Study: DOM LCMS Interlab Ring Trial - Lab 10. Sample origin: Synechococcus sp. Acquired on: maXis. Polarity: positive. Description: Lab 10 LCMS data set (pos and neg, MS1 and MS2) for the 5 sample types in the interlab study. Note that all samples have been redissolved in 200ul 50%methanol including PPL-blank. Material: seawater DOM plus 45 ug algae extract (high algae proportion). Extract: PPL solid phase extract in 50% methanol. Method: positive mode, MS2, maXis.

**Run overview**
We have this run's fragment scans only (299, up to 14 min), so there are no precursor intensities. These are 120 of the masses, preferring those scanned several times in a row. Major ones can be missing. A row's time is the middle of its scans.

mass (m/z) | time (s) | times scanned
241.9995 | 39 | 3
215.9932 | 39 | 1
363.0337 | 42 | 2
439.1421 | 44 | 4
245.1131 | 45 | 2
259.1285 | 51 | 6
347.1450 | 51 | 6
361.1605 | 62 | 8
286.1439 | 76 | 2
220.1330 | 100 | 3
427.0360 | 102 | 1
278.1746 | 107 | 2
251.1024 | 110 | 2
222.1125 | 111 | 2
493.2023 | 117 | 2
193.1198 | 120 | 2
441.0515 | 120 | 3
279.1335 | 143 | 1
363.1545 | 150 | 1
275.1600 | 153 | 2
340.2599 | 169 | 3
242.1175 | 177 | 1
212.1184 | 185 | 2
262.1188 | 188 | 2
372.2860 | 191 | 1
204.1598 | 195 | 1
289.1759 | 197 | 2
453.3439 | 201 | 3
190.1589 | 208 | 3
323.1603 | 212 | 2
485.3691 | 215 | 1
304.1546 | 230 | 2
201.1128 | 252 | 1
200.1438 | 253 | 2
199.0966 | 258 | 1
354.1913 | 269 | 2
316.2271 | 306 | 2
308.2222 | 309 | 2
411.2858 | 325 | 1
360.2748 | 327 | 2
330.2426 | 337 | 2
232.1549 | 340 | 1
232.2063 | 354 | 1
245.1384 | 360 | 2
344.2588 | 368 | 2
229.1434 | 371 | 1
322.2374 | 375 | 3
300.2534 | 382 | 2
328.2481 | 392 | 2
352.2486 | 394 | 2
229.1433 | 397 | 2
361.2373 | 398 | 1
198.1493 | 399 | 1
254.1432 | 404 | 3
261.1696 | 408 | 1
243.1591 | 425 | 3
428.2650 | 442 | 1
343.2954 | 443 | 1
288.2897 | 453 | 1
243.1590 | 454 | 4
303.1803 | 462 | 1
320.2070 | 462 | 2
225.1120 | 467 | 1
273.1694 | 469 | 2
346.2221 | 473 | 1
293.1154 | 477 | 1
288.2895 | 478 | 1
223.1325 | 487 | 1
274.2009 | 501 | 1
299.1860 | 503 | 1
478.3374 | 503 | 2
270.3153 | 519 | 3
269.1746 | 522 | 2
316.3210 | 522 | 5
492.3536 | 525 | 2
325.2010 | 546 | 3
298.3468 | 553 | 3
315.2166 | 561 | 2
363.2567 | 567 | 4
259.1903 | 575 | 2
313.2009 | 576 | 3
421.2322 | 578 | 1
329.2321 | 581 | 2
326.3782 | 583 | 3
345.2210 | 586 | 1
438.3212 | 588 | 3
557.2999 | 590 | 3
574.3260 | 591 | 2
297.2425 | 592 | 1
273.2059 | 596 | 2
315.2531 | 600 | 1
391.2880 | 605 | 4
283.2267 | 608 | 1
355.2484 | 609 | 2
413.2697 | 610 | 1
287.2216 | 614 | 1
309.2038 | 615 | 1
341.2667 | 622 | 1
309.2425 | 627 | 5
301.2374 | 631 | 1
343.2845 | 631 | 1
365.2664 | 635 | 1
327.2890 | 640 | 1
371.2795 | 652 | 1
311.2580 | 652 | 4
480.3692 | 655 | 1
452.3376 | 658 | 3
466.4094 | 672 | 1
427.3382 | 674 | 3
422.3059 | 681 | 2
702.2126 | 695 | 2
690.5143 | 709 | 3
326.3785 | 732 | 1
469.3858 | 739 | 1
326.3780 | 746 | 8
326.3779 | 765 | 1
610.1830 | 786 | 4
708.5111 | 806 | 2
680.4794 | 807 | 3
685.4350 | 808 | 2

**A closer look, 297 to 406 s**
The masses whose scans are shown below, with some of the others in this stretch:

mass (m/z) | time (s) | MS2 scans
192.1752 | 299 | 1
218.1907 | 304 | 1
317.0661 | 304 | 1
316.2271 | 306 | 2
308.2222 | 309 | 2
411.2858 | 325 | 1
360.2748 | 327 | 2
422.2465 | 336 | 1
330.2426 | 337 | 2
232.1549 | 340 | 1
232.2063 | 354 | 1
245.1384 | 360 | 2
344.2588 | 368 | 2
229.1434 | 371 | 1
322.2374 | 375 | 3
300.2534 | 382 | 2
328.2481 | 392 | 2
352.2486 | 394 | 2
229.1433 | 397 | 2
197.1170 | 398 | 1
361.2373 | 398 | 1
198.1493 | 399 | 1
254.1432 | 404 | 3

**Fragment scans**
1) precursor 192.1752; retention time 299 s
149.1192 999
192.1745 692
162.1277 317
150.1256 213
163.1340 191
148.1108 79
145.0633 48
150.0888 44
Composition C13H22N+; not identified further. Confidence 1.00.
Annotated peaks:
  192.1745: C13H22N+ precursor
  163.1340: C11H17N+•
  162.1277: C11H16N+ (C2H6 lost)
  149.1192: C10H15N+•
  148.1108: C10H14N+ (C3H8 lost)

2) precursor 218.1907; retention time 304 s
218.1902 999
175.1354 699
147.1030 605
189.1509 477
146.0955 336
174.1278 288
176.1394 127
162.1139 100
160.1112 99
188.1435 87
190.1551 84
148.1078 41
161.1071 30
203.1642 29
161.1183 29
Likely formula C15H23N ([M+H]+, ion C15H24N+). Confidence 0.96.
Annotated peaks:
  218.1902: C15H24N+ precursor
  189.1509: C13H19N+•
  188.1435: C13H18N+ (C2H6 lost)
  175.1354: C12H17N+•
  174.1278: C12H16N+ (C3H8 lost)
  160.1112: C11H14N+ (C4H10 lost)
  147.1030: C10H13N+•
  146.0955: C10H12N+ (C5H12 lost)

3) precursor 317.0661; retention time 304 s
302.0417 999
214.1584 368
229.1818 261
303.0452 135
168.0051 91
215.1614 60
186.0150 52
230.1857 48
Composition C16H13O7+; not identified further. Confidence 1.00. Likely class: Flavonoids.
Annotated peaks:
  302.0417: C15H10O7+•

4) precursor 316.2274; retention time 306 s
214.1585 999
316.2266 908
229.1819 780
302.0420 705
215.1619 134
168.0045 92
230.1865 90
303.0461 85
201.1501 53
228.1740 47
Ion formula probably C20H30NO2+. The call may need more than this one scan. Confidence 0.56.
Annotated peaks:
  316.2266: C20H30NO2+ precursor
  229.1819: C16H23N+•
  228.1740: C16H22N+ (C4H8O2 lost)
  214.1585: C15H20N+

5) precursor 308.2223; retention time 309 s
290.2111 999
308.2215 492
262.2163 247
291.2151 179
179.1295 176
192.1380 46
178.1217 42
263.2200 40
Likely formula C18H29NO3 ([M+H]+, ion C18H30NO3+). Confidence 0.97.
Annotated peaks:
  308.2215: C18H30NO3+ precursor
  290.2111: C18H28NO2+ (H2O lost)
  262.2163: C17H28NO+ (CH2O2 lost)
  192.1380: C12H18NO+
  179.1295: C11H17NO+•
  178.1217: C11H16NO+
Possible structures for C18H29NO3 [M+H]+ (probability):
  1-hydroxy-12-(5-hydroxy-6-methylpyridin-2-yl)dodecan-6-one, Cc1nc(CCCCCCC(=O)CCCCCO)ccc1O (0.06)
  12-(4-hydroxyanilino)dodecanoic acid, O=C(O)CCCCCCCCCCCNc1ccc(O)cc1 (0.04)
  O=C(O)CC1(CN2CC3(CCCCC3)CC2=O)CCCCC1 (0.03)
  none of these (0.87)

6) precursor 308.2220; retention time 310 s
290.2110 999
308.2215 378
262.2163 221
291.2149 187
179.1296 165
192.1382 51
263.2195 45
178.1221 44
Likely formula C18H29NO3 ([M+H]+, ion C18H30NO3+). Confidence 0.95.
Annotated peaks:
  308.2215: C18H30NO3+ precursor
  290.2110: C18H28NO2+ (H2O lost)
  262.2163: C17H28NO+ (CH2O2 lost)
  192.1382: C12H18NO+
  179.1296: C11H17NO+•
  178.1221: C11H16NO+
Possible structures for C18H29NO3 [M+H]+ (probability):
  1-hydroxy-12-(5-hydroxy-6-methylpyridin-2-yl)dodecan-6-one, Cc1nc(CCCCCCC(=O)CCCCCO)ccc1O (0.06)
  12-(4-hydroxyanilino)dodecanoic acid, O=C(O)CCCCCCCCCCCNc1ccc(O)cc1 (0.04)
  O=C(O)CC1(CN2CC3(CCCCC3)CC2=O)CCCCC1 (0.03)
  none of these (0.87)

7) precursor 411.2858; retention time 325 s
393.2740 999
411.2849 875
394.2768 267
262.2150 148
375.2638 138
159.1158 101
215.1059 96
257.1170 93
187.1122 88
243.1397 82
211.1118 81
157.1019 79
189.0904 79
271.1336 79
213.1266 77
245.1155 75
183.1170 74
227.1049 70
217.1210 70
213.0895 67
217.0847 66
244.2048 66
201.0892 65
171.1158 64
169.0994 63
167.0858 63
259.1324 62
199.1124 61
Composition C22H39N2O5+; not identified further. Confidence 0.94.
Annotated peaks:
  411.2849: C22H39N2O5+ precursor
  393.2740: C22H37N2O4+ (H2O lost)
  375.2638: C22H35N2O3+ (2 H2O lost)
  262.2150: C17H28NO+
  244.2048: C17H26N+
  217.1210: C14H17O2+
  217.0847: C13H13O3+
  215.1059: C14H15O2+
  213.1266: C15H17O+
  213.0895: C14H13O2+
  211.1118: C15H15O+
  189.0904: C12H13O2+
  183.1170: C14H15+
  171.1158: C13H15+
  167.0858: C13H11+
  159.1158: C12H15+
Possible structures for C22H38N2O5 [M+H]+ (probability):
  O=C(O)CCCCCCC1C(=O)NC(=O)N1CCC(O)CCCC1CCCCC1 (0.10)
  none of these (0.90)

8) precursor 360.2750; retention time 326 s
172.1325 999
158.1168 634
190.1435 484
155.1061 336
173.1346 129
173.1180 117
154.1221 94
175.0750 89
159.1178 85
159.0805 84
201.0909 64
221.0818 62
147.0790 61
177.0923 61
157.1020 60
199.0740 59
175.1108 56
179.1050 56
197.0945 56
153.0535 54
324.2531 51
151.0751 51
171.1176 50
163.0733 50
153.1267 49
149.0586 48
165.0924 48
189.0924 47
Likely formula C19H37NO5 ([M+H]+, ion C19H38NO5+). Confidence 0.76.
Annotated peaks:
  324.2531: C19H34NO3+ (2 H2O lost)
  190.1435: C9H20NO3+
  175.1108: C12H15O+
  175.0750: C11H11O2+
  172.1325: C9H18NO2+
  159.0805: C11H11O+
  158.1168: C8H16NO2+
  155.1061: C9H15O2+
  154.1221: C9H16NO+
  153.1267: C10H17O+
  153.0535: C8H9O3+
  151.0751: C9H11O2+
  149.0586: C9H9O2+
  147.0790: C10H11O+

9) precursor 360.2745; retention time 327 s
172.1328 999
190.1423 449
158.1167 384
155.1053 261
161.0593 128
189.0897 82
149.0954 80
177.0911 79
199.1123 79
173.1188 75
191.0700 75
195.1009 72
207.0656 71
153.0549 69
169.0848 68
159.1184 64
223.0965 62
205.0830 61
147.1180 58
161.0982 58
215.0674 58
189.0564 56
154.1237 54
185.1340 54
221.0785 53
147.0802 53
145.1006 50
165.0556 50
Likely formula C19H37NO5 ([M+H]+, ion C19H38NO5+). Confidence 0.75.
Annotated peaks:
  195.1009: C11H15O3+
  190.1423: C9H20NO3+
  189.0897: C12H13O2+
  177.0911: C11H13O2+
  172.1328: C9H18NO2+
  169.0848: C9H13O3+
  161.0593: C10H9O2+
  158.1167: C8H16NO2+
  155.1053: C9H15O2+
  153.0549: C8H9O3+
  149.0954: C10H13O+
  147.0802: C10H11O+
  145.1006: C11H13+

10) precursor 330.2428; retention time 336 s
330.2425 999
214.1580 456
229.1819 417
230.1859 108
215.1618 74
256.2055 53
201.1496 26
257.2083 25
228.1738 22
Candidate ion formulas, none certain: C21H32NO2+, score 0.84. Top candidate: [M+H]+ of C21H31NO2. Under C21H32NO2+: assigned ions: 256.2055 C18H26N+, 228.1738 C16H22N+, 214.1580 C15H20N+. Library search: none.

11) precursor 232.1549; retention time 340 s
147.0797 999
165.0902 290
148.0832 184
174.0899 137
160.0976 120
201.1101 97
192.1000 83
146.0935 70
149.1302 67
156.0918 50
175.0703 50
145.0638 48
Composition C11H22NO4+; not identified further. Confidence 0.99.
Annotated peaks:
  165.0902: C10H13O2+
  147.0797: C10H11O+

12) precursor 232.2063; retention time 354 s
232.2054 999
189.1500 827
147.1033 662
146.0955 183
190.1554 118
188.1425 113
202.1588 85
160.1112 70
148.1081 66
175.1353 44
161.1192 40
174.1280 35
Likely formula C16H25N ([M+H]+, ion C16H26N+). Confidence 0.94.
Annotated peaks:
  232.2054: C16H26N+ precursor
  202.1588: C14H20N+ (C2H6 lost)
  189.1500: C13H19N+•
  188.1425: C13H18N+ (C3H8 lost)
  174.1280: C12H16N+ (C4H10 lost)
  160.1112: C11H14N+ (C5H12 lost)
  147.1033: C10H13N+•
  146.0955: C10H12N+ (C6H14 lost)

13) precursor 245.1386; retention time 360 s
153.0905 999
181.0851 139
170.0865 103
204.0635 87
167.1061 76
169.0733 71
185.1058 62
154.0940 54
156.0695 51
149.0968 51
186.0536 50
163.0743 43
Likely formula C12H20O5 ([M+H]+, ion C12H21O5+). Confidence 0.91.
Annotated peaks:
  181.0851: C10H13O3+
  167.1061: C10H15O2+ (C2H6O3 lost)
  163.0743: C10H11O2+
  153.0905: C9H13O2+ (C3H8O3 lost)

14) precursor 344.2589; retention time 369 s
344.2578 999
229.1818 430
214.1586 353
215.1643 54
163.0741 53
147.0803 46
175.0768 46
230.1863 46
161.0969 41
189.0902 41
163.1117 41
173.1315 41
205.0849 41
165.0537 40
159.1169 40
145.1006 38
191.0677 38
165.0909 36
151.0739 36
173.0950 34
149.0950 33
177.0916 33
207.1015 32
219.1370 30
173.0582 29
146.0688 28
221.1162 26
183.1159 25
Likely formula C22H33NO2 ([M+H]+, ion C22H34NO2+). Confidence 0.79.
Annotated peaks:
  344.2578: C22H34NO2+ precursor
  229.1818: C16H23N+•
  219.1370: C14H19O2+
  214.1586: C15H20N+
  189.0902: C12H13O2+
  183.1159: C14H15+
  173.1315: C13H17+
  173.0950: C12H13O+
  173.0582: C11H9O2+
  165.0909: C10H13O2+
  163.1117: C11H15O+
  163.0741: C10H11O2+
  159.1169: C12H15+
  151.0739: C9H11O2+
  149.0950: C10H13O+
  147.0803: C10H11O+
  145.1006: C11H13+

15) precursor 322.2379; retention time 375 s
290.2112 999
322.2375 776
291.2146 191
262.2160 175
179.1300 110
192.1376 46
Tentatively methyl 12-(5-hydroxy-6-methyl-2-pyridinyl)dodecanoate, COC(=O)CCCCCCCCCCCc1ccc(O)c(C)n1 or a related isomer (C19H31NO3, [M+H]+). Confidence 0.50.
Annotated peaks:
  322.2375: C19H32NO3+ precursor
  290.2112: C18H28NO2+ (CH4O lost)
  262.2160: C17H28NO+ (C2H4O2 lost)
  192.1376: C12H18NO+
  179.1300: C11H17NO+•
Possible structures for C19H31NO3 [M+H]+ (probability):
  methyl 12-(5-hydroxy-6-methyl-2-pyridinyl)dodecanoate, COC(=O)CCCCCCCCCCCc1ccc(O)c(C)n1 (0.27)
  none of these (0.73)

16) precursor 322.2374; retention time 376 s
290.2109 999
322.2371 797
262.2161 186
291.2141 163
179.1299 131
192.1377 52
Tentatively methyl 12-(5-hydroxy-6-methyl-2-pyridinyl)dodecanoate, COC(=O)CCCCCCCCCCCc1ccc(O)c(C)n1 or a related isomer (C19H31NO3, [M+H]+). Confidence 0.50.
Annotated peaks:
  322.2371: C19H32NO3+ precursor
  290.2109: C18H28NO2+ (CH4O lost)
  262.2161: C17H28NO+ (C2H4O2 lost)
  192.1377: C12H18NO+
  179.1299: C11H17NO+•
Possible structures for C19H31NO3 [M+H]+ (probability):
  methyl 12-(5-hydroxy-6-methyl-2-pyridinyl)dodecanoate, COC(=O)CCCCCCCCCCCc1ccc(O)c(C)n1 (0.27)
  none of these (0.73)

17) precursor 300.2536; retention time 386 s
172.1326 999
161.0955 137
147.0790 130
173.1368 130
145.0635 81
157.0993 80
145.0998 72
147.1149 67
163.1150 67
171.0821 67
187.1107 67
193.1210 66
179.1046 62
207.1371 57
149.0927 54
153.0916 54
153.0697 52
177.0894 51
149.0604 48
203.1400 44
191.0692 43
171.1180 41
Ion formula probably C17H34NO3+. This scan alone may not settle the call. Confidence 0.88.
Annotated peaks:
  172.1326: C9H18NO2+
  161.0955: C11H13O+
  147.0790: C10H11O+
  145.0998: C11H13+

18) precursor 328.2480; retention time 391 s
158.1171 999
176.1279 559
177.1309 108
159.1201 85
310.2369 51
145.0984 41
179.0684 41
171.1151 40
Tentatively CC(C)CC1NC(=O)CCCCCCCC(C)OC(=O)CC1O or a related isomer (C18H33NO4, [M+H]+). Confidence 0.60.
Annotated peaks:
  310.2369: C18H32NO3+ (H2O lost)
  176.1279: C8H18NO3+
  158.1171: C8H16NO2+

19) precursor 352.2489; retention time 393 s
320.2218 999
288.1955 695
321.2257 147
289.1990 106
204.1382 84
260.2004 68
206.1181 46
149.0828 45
Likely formula C20H33NO4 ([M+H]+, ion C20H34NO4+). Confidence 0.96.
Annotated peaks:
  320.2218: C19H30NO3+ (CH4O lost)
  288.1955: C18H26NO2+
  260.2004: C17H26NO+ (C3H8O3 lost)
  204.1382: C13H18NO+
Possible structures for C20H33NO4 [M+H]+ (probability):
  CCCCCCCCCC1C(C(=O)OC)=C(C)NC(C)=C1C(=O)OC (in silico) (0.05)
  C=C1CCCC2(C)CC3OC(=O)C(CN(C)CC(OC)OC)C3CC12 (0.04)
  CCCCCC(=O)C=CC1CCC(=O)N1CCCCCCC(=O)OC (0.03)
  none of these (0.88)

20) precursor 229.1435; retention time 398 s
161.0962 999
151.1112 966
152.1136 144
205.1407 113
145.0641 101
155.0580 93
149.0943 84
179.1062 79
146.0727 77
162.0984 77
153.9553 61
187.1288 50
Likely formula C12H20O4 ([M+H]+, ion C12H21O4+). Confidence 0.95.
Annotated peaks:
  179.1062: C11H15O2+
  161.0962: C11H13O+
  151.1112: C10H15O+ (C2H6O3 lost)
  145.0641: C10H9O+

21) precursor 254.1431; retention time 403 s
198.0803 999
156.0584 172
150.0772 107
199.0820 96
Neutral formula C11H19N5S ([M+H]+); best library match Irgarol, SMILES C1CC1Nc1nc(NC(C)(C)C)nc(SC)n1. Regioisomers cannot be ruled out by MS2.
Annotated peaks:
  198.0803: C7H12N5S+ (C4H8 lost)
  156.0584: C6H10N3S+ (C5H10N2 lost)
  150.0772: C6H8N5+

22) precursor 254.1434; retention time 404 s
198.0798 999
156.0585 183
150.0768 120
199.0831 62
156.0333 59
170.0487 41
Irgarol, C11H19N5S, [M+H]+, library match (level 2). SMILES CSc1nc(NC2CC2)nc(NC(C)(C)C)n1. Belongs to Organoheterocyclic compounds / Triazines.
Annotated peaks:
  198.0798: C7H12N5S+ (C4H8 lost)
  170.0487: C5H8N5S+ (C6H12 lost)
  156.0585: C6H10N3S+ (C5H10N2 lost)
  150.0768: C6H8N5+

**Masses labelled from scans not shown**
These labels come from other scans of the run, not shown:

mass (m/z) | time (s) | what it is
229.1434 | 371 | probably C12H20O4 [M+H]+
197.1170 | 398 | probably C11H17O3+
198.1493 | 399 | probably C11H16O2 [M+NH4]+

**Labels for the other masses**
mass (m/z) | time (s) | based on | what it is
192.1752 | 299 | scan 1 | C13H22N+
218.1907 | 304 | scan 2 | probably C15H23N [M+H]+
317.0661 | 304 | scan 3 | C16H13O7+
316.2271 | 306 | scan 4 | tentatively C20H30NO2+
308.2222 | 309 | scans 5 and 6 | probably C18H29NO3 [M+H]+
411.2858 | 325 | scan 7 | C22H39N2O5+
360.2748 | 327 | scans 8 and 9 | probably C19H37NO5 [M+H]+
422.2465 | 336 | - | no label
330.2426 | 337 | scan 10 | no label
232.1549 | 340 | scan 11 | C11H22NO4+
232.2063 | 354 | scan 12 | probably C16H25N [M+H]+
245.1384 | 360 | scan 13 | probably C12H20O5 [M+H]+
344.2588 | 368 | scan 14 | probably C22H33NO2 [M+H]+
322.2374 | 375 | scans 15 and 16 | tentatively methyl 12-(5-hydroxy-6-methyl-2-pyridinyl)dodecanoate or an isomer, C19H31NO3 [M+H]+
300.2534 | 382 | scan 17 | tentatively C17H34NO3+
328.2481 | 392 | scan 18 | tentatively CC(C)CC1NC(=O)CCCCCCCC(C)OC(=O)CC1O or an isomer, C18H33NO4 [M+H]+
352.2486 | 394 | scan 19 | probably C20H33NO4 [M+H]+
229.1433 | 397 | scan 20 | probably C12H20O4 [M+H]+
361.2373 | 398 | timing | probably [2M+H]+ of the molecule that gives 198.1493 (C11H16O2)
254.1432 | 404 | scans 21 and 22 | putatively Irgarol, C11H19N5S [M+H]+

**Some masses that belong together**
- At 399 s, 2 masses probably come from one molecule, C11H16O2: 198.1493 [M+NH4]+ and 361.2373 [2M+H]+.